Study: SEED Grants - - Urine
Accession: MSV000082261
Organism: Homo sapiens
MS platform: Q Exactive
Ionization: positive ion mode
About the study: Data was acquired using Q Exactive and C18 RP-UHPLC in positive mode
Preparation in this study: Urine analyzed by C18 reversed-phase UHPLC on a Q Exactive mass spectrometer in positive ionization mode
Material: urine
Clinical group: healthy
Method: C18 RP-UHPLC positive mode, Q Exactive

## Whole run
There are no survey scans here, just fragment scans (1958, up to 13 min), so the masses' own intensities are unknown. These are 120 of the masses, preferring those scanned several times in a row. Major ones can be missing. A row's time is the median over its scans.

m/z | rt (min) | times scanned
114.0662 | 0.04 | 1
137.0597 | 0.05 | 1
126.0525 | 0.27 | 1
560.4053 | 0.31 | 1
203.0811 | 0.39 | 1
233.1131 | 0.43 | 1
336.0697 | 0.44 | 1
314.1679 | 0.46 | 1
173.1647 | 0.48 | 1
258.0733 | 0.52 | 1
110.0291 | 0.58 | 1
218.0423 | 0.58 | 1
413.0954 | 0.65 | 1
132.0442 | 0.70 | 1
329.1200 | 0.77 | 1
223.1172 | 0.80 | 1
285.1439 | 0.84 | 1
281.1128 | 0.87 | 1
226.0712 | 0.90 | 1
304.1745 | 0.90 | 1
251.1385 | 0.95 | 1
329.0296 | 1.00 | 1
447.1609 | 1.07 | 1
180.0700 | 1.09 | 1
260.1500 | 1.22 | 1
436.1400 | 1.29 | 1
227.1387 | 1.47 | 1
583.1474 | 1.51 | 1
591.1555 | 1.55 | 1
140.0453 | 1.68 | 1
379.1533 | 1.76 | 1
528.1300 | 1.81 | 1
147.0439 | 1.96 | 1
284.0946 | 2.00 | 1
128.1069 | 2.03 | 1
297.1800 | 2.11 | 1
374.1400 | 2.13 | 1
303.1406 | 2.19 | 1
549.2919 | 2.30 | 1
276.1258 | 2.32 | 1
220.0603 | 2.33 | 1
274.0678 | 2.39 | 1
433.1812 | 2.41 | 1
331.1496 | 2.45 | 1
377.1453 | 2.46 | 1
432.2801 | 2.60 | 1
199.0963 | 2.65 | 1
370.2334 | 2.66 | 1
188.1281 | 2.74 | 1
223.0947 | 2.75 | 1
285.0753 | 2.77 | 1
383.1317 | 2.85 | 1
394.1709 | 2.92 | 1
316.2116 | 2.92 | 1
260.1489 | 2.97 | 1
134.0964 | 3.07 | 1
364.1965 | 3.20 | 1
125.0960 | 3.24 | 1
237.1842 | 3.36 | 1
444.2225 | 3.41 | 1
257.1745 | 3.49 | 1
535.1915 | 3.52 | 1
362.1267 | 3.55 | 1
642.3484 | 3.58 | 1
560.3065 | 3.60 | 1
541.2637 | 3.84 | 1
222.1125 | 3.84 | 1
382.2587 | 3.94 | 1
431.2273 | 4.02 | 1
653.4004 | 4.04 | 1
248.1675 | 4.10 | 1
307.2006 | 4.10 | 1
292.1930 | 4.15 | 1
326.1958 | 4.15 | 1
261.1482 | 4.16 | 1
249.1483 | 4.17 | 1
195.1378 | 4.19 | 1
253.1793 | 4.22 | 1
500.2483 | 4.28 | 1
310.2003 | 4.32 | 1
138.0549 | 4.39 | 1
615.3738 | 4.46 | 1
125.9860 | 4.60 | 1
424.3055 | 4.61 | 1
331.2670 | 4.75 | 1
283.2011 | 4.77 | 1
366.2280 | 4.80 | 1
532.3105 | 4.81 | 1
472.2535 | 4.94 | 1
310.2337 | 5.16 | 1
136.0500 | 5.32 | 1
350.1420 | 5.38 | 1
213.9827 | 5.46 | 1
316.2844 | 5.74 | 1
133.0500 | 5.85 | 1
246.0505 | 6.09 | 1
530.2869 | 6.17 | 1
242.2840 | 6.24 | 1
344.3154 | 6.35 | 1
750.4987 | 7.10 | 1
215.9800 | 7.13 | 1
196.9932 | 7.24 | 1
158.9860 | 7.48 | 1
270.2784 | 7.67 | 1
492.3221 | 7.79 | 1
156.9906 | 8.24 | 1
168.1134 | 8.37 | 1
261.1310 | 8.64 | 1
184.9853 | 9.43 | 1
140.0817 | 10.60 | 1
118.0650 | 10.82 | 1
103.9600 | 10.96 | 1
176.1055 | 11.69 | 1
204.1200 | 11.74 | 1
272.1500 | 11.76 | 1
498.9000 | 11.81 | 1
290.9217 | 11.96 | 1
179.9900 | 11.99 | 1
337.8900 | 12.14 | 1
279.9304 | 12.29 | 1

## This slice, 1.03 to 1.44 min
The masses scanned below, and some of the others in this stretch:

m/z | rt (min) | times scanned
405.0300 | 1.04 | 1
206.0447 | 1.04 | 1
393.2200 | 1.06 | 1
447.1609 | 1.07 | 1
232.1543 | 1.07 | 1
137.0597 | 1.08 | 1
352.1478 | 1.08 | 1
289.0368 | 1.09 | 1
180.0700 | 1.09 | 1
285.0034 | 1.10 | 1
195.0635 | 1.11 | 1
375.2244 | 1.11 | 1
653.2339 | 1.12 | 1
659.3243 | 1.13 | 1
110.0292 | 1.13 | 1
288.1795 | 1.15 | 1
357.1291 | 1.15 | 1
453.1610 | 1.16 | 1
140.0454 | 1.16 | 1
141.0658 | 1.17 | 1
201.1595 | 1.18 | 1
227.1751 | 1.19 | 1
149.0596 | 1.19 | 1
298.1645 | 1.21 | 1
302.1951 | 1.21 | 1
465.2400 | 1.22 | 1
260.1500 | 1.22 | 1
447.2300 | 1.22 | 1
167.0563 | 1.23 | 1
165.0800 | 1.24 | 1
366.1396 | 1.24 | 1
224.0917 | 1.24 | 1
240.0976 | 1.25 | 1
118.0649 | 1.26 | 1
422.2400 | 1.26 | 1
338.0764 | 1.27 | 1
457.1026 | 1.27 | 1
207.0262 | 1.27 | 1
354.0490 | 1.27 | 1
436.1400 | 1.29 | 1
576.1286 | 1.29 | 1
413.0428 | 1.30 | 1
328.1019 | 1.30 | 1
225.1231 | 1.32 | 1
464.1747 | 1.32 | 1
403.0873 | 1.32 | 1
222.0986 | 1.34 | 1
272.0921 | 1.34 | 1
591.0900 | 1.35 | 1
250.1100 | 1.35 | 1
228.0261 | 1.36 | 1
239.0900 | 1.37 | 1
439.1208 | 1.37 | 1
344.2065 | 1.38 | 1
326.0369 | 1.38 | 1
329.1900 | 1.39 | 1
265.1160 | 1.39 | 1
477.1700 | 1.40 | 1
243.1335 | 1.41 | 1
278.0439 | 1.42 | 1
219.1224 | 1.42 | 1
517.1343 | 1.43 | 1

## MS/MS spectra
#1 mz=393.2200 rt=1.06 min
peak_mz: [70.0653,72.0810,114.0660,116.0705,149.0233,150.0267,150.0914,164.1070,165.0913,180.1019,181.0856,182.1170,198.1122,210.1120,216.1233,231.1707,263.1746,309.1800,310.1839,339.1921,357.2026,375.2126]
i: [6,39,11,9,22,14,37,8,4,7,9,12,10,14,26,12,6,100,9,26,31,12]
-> Small ions: 164.1070 C10H14NO+, 150.0914 C9H12NO+, 116.0705 C5H10NO2+, 114.0660 C4H8N3O+, 72.0810 C4H10N+, 70.0653 C4H8N+.

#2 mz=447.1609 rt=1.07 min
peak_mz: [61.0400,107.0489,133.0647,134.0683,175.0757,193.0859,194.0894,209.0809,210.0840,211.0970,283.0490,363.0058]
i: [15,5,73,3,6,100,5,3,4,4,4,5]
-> Candidate ion formulas, none certain: C18H27N2O11+, score 0.54. Assuming C18H27N2O11+: peaks explained: 193.0859 C11H13O3+, 175.0757 C11H11O2+, 133.0647 C9H9O+, 107.0489 C7H7O+.

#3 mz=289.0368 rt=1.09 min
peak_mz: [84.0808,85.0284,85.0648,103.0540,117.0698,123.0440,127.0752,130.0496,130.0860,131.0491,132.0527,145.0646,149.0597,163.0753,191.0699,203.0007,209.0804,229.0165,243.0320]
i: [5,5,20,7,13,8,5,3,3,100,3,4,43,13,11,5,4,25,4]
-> C11H13O7S+; most likely C11H12O7S as [M+H]+. No structure assigned. (p = 0.75).
Annotated peaks:
  85.0284: C4H5O2+
  85.0648: C5H9O+
  103.0540: C8H7+
  117.0698: C9H9+
  123.0440: C7H7O2+
  127.0752: C7H11O2+
  131.0491: C9H7O+
  149.0597: C9H9O2+
  163.0753: C10H11O2+
  191.0699: C11H11O3+
  203.0007: C7H7O5S+
  229.0165: C9H9O5S+
Structure candidates, most likely first:
  0.05 O=C1CCC(Cc2ccc(O)c(OS(=O)(=O)O)c2)O1 as [M+H]+
  0.03 O=C1CCC(Cc2ccc(OS(=O)(=O)O)c(O)c2)O1 as [M+H]+
  0.03 4-hydroxy-5-(4-hydroxy-3-sulfooxyphenyl)pentanoic acid, O=C(O)CCC(O)Cc1ccc(O)c(OS(=O)(=O)O)c1 as [M+H-H2O]+
  0.89 other

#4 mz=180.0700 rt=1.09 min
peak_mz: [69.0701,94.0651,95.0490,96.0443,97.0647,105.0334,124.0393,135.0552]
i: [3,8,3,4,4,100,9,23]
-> Unknown.

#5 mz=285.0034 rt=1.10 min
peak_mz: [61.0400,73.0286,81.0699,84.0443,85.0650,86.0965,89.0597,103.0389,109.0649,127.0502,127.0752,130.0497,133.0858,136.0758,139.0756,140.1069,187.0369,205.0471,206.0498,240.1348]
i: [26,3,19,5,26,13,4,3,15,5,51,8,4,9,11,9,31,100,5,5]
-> Precursor loses SO3 to 205.0471. Small ions: 130.0497 C5H8NO3+, 81.0699 C6H9+.

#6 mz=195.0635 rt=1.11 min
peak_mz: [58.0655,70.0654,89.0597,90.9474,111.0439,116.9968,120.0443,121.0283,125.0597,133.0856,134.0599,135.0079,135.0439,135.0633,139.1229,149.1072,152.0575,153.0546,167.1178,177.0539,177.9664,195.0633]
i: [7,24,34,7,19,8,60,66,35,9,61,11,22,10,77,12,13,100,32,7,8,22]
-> Precursor loses HNCO to 152.0575. Small ions: 153.0546 C8H9O3+, 125.0597 C7H9O2+, 111.0439 C6H7O2+, 89.0597 C4H9O2+, 58.0655 C3H8N+. Commonly read as 89.0597 (polyethylene glycol unit), though other structures fit.

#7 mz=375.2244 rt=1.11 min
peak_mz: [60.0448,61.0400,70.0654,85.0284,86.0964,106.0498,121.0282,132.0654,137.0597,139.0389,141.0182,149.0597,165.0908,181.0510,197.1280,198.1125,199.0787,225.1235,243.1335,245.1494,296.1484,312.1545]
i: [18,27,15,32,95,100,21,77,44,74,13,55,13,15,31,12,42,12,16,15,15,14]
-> Small ions: 139.0389 C7H7O3+, 132.0654 C5H10NO3+, 106.0498 C3H8NO3+, 86.0964 C5H12N+, 85.0284 C4H5O2+, 70.0654 C4H8N+, 60.0448 C2H6NO+. Commonly read as 86.0964 (leucine or isoleucine immonium), though other structures fit.

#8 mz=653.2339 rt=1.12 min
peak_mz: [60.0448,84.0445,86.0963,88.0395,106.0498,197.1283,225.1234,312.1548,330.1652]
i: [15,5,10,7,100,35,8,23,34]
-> Small ions: 106.0498 C3H8NO3+, 88.0395 C3H6NO2+, 86.0963 C5H12N+, 60.0448 C2H6NO+.

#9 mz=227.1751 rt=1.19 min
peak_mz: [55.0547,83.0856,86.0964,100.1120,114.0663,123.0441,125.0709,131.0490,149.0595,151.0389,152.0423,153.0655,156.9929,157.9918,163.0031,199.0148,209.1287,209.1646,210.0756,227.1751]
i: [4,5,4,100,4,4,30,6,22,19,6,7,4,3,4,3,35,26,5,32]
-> Tentative composition C12H23N2O2+. This spectrum alone may not be enough to confirm it. (p = 0.79).
Annotated peaks:
  83.0856: C6H11+
  100.1120: C6H14N+
  123.0441: C7H7O2+
  125.0709: C6H9N2O+
  209.1646: C12H21N2O+
  227.1751: C12H23N2O2+ precursor
Structure candidates for C12H22N2O2 [M+H]+, most likely first:
  0.18 1,8-diazacyclotetradecane-2,7-dione, O=C1CCCCC(=O)NCCCCCCN1
  0.82 other

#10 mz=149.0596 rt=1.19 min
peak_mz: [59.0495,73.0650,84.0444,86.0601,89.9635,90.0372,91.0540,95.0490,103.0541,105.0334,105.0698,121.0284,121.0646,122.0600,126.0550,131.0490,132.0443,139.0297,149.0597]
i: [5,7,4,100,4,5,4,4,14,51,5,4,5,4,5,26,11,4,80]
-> Ion formula C9H9O2+; adduct and structure open.

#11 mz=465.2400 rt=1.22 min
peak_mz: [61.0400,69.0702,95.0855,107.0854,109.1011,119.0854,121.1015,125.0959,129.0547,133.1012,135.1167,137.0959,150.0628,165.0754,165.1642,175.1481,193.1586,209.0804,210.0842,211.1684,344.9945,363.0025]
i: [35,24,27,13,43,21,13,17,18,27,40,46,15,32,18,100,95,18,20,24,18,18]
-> Small ions: 165.1642 C12H21+, 137.0959 C9H13O+, 135.1167 C10H15+, 133.1012 C10H13+, 129.0547 C6H9O3+, 125.0959 C8H13O+, 121.1015 C9H13+, 119.0854 C9H11+, 109.1011 C8H13+, 107.0854 C8H11+, 95.0855 C7H11+, 69.0702 C5H9+.

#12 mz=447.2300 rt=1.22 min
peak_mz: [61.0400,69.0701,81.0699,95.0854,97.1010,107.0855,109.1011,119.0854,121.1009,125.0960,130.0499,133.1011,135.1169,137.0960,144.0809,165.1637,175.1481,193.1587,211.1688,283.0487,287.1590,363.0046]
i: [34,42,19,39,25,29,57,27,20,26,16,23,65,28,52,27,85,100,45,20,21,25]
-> Small ions: 165.1637 C12H21+, 144.0809 C10H10N+, 137.0960 C9H13O+, 135.1169 C10H15+, 133.1011 C10H13+, 130.0499 C5H8NO3+, 125.0960 C8H13O+, 121.1009 C9H13+, 119.0854 C9H11+, 109.1011 C8H13+, 107.0855 C8H11+, 97.1010 C7H13+, 95.0854 C7H11+, 81.0699 C6H9+, 69.0701 C5H9+. Candidate ion formulas, none certain: C24H35N2O4S+, score 0.10.

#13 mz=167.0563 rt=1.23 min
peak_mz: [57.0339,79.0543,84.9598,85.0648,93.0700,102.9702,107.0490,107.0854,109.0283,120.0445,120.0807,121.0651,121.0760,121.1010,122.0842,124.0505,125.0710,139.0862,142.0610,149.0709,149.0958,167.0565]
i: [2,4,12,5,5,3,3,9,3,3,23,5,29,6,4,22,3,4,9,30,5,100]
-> C6H7N4O2+; most likely C6H6N4O2 as [M+H]+. No structure assigned.

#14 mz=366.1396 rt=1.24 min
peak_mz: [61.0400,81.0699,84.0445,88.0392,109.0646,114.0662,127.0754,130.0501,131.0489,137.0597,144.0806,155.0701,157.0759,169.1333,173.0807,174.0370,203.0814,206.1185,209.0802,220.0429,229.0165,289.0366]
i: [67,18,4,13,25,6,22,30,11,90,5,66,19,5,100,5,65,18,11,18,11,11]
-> Tentative composition C14H24NO10+. (p = 0.77).
Annotated peaks:
  81.0699: C6H9+
  109.0646: C7H9O+
  127.0754: C7H11O2+
  131.0489: C9H7O+
  137.0597: C8H9O2+
  155.0701: C8H11O3+
  173.0807: C8H13O4+
  209.0802: C11H13O4+

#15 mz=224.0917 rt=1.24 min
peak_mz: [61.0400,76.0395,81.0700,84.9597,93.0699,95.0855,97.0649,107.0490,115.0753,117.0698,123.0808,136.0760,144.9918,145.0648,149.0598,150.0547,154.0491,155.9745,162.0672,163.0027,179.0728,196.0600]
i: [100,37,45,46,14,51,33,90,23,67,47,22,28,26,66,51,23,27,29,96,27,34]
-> C11H14NO4+; most likely C11H13NO4 as [M+H]+. No structure assigned. This scan alone may not settle the call. (p = 0.85).
Annotated peaks:
  76.0395: C2H6NO2+
  81.0700: C6H9+
  93.0699: C7H9+
  95.0855: C7H11+
  97.0649: C6H9O+
  107.0490: C7H7O+
  115.0753: C6H11O2+
  117.0698: C9H9+
  123.0808: C8H11O+
  136.0760: C8H10NO+
  145.0648: C10H9O+
  149.0598: C9H9O2+
  150.0547: C8H8NO2+
  154.0491: C7H8NO3+
  162.0672: C10H10O2+•
  196.0600: C9H10NO4+
Structure candidates for C11H13NO4 [M+H]+, most likely first:
  0.39 2-[3-(4-hydroxyphenyl)propanoylamino]acetic acid, O=C(O)CNC(=O)CCc1ccc(O)cc1
  0.61 other

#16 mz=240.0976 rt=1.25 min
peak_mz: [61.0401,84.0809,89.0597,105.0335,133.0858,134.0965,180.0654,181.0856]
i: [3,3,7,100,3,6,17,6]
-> Ion formula C10H14N3O4+; adduct and structure open. This scan alone may not settle the call. (p = 0.96).
Annotated peaks:
  89.0597: C4H9O2+
  105.0335: C7H5O+
  134.0965: C9H12N+
  180.0654: C9H10NO3+

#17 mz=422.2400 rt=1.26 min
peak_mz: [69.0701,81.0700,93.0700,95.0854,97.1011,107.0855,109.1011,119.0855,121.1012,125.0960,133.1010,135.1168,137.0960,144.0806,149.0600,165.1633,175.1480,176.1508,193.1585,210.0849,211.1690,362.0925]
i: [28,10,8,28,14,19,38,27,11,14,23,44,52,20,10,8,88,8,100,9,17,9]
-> Tentative composition C19H36NO9+. (p = 0.83).
Annotated peaks:
  69.0701: C5H9+
  81.0700: C6H9+
  93.0700: C7H9+
  95.0854: C7H11+
  97.1011: C7H13+
  107.0855: C8H11+
  109.1011: C8H13+
  119.0855: C9H11+
  121.1012: C9H13+
  125.0960: C8H13O+
  133.1010: C10H13+
  135.1168: C10H15+
  137.0960: C9H13O+
  149.0600: C9H9O2+
  165.1633: C12H21+
  175.1480: C13H19+
  193.1585: C13H21O+
  211.1690: C13H23O2+

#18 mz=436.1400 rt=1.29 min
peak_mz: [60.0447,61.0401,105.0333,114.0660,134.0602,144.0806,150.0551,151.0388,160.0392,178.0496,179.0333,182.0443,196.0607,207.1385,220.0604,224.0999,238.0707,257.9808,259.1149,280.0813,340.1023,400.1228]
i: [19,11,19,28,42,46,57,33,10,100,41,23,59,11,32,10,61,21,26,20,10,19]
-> Small ions: 144.0806 C10H10N+, 114.0660 C4H8N3O+, 60.0447 C2H6NO+. Candidate ion formulas, none certain: C17H22N7O5S+, score 0.13.

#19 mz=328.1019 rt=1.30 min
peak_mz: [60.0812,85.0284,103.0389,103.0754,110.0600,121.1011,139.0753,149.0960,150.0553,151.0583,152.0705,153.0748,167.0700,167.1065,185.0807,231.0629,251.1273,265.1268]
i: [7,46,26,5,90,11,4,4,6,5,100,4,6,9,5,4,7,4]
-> C14H18NO8+; most likely C14H17NO8 as [M+H]+. No structure assigned. (p = 0.99). Class: Organooxygen compounds.
Annotated peaks:
  60.0812: C3H10N+
  85.0284: C4H5O2+
  103.0389: C4H7O3+
  103.0754: C5H11O2+
  110.0600: C6H8NO+
  121.1011: C9H13+
  139.0753: C8H11O2+
  149.0960: C10H13O+
  150.0553: C8H8NO2+
  152.0705: C8H10NO2+
  167.0700: C9H11O3+
  167.1065: C10H15O2+
  185.0807: C9H13O4+
Structure candidates for C14H17NO8 [M+H]+, most likely first:
  0.13 CC(=O)Nc1ccccc1OC1OC(C(=O)O)C(O)C(O)C1O
  0.08 Acetaminophen glucuronide, CC(=O)Nc1ccc(OC2OC(C(=O)O)C(O)C(O)C2O)cc1
  0.79 other

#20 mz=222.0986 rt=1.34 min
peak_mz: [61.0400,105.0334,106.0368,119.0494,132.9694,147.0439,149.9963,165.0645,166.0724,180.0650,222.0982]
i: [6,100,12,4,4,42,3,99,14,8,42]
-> [M+H]+ of C9H11N5O2; best candidate, uncertain: Isosepiapterin, CCC(=O)C1=Nc2c([nH]c(N)nc2=O)NC1. (p = 0.63). Class: Pteridines and derivatives.
Annotated peaks:
  165.0645: C6H7N5O+•
  166.0724: C6H8N5O+
  222.0982: C9H12N5O2+ precursor
Structure candidates, most likely first:
  0.63 Isosepiapterin, CCC(=O)C1=Nc2c([nH]c(N)nc2=O)NC1 as [M+H]+
  0.08 Dihydrobiopterin, CC(O)C(O)C1=Nc2c([nH]c(N)nc2=O)NC1 as [M+H-H2O]+
  0.29 other

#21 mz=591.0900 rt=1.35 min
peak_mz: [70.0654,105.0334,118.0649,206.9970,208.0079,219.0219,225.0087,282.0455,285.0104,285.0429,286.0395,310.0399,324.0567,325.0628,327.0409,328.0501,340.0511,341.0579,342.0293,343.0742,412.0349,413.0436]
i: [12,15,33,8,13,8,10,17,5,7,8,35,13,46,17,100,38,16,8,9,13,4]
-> Small ions: 118.0649 C8H8N+, 70.0654 C4H8N+.

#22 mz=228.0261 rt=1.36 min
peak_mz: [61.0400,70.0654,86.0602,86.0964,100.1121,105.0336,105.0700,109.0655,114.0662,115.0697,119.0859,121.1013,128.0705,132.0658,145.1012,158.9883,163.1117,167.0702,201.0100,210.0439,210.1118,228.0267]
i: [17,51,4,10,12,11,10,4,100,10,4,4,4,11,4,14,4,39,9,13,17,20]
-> Small ions: 132.0658 C5H10NO3+, 70.0654 C4H8N+. Commonly read as 70.0654 (proline immonium), though other structures fit.

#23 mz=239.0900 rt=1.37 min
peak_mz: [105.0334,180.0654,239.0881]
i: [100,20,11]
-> Candidate ion formulas, none certain: C12H15O5+, score 0.13.

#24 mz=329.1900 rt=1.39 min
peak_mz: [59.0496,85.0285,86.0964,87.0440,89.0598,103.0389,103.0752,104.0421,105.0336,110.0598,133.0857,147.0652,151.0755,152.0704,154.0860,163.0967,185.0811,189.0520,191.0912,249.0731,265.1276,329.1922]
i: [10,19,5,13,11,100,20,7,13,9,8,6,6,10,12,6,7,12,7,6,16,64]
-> Small ions: 152.0704 C8H10NO2+, 103.0752 C5H11O2+, 103.0389 C4H7O3+, 89.0598 C4H9O2+, 87.0440 C4H7O2+, 86.0964 C5H12N+, 85.0285 C4H5O2+, 59.0496 C3H7O+.

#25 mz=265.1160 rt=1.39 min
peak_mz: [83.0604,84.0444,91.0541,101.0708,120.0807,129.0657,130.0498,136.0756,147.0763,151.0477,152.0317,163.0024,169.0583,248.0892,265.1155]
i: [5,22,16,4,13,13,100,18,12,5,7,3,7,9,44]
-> Tentative composition C11H18N2NaO4+. This scan alone may not settle the call. (p = 0.69).
Annotated peaks:
  83.0604: C4H7N2+
  84.0444: C4H6NO+
  91.0541: C7H7+
  120.0807: C8H10N+
  129.0657: C5H9N2O2+
  130.0498: C5H8NO3+
  136.0756: C8H10NO+
  147.0763: C5H11N2O3+
  151.0477: C5H8N2NaO2+
  152.0317: C5H7NNaO3+
  169.0583: C5H10N2NaO3+
  248.0892: C11H15NNaO4+
  265.1155: C11H18N2NaO4+ precursor

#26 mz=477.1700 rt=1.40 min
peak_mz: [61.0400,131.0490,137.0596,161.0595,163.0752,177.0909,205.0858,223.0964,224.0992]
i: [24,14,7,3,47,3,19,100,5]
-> Candidate ion formulas, none certain: C19H29N2O12+, score 0.37.

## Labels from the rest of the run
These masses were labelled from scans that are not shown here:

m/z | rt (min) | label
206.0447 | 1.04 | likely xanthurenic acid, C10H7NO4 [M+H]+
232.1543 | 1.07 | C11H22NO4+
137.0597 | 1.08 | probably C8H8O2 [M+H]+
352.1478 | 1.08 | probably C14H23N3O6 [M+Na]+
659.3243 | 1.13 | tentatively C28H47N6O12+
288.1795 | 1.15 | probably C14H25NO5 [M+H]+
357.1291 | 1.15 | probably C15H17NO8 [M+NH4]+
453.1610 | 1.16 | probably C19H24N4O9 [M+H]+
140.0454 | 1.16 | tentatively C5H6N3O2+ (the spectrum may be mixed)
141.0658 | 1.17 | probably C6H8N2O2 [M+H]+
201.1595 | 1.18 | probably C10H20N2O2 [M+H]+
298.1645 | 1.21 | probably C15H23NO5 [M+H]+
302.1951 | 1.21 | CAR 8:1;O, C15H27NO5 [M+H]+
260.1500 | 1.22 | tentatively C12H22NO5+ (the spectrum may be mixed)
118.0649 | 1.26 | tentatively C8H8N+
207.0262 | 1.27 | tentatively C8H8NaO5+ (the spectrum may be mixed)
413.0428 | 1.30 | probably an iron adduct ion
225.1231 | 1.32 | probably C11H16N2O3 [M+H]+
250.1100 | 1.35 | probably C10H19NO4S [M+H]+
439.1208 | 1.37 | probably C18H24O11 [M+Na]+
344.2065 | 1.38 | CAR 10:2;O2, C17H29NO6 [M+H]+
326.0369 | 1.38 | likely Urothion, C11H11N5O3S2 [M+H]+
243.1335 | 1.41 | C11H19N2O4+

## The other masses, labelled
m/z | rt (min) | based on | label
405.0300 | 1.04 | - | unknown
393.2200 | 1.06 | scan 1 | unknown
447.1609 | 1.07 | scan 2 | unknown
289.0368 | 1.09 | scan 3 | probably C11H12O7S [M+H]+
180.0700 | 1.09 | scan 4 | unknown
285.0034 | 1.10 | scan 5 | unknown
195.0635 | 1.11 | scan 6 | unknown
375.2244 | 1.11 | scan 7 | unknown
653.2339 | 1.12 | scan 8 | unknown
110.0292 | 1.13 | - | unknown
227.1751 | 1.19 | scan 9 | tentatively C12H23N2O2+
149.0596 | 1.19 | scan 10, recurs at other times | probably C9H9O2+ (perhaps background, or a peak's tail)
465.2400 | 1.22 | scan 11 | unknown
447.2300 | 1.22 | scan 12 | unknown
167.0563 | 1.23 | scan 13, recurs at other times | probably C6H6N4O2 [M+H]+ (perhaps background, or a peak's tail)
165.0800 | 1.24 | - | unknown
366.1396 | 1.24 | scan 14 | tentatively C14H24NO10+
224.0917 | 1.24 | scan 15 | probably C11H13NO4 [M+H]+
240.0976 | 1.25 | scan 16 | probably C10H14N3O4+
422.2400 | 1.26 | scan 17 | tentatively C19H36NO9+
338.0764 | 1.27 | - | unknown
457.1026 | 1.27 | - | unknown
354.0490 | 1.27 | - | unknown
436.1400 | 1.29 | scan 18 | unknown
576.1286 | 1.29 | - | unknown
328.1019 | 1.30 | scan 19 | probably C14H17NO8 [M+H]+
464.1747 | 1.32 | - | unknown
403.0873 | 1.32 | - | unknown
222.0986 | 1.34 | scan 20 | tentatively Isosepiapterin, C9H11N5O2 [M+H]+
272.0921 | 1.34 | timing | probably [M+Na]+ of the molecule that gives 250.1100 (C10H19NO4S)
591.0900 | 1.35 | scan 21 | unknown
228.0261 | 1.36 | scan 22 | unknown
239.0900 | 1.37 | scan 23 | unknown
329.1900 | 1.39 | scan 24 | unknown
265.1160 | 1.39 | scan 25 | tentatively C11H18N2NaO4+
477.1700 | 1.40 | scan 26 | unknown
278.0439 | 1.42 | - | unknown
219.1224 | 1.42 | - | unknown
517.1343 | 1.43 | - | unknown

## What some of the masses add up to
- At 1.35 min, 2 masses probably come from one molecule, C10H19NO4S: 250.1100 [M+H]+ and 272.0921 [M+Na]+.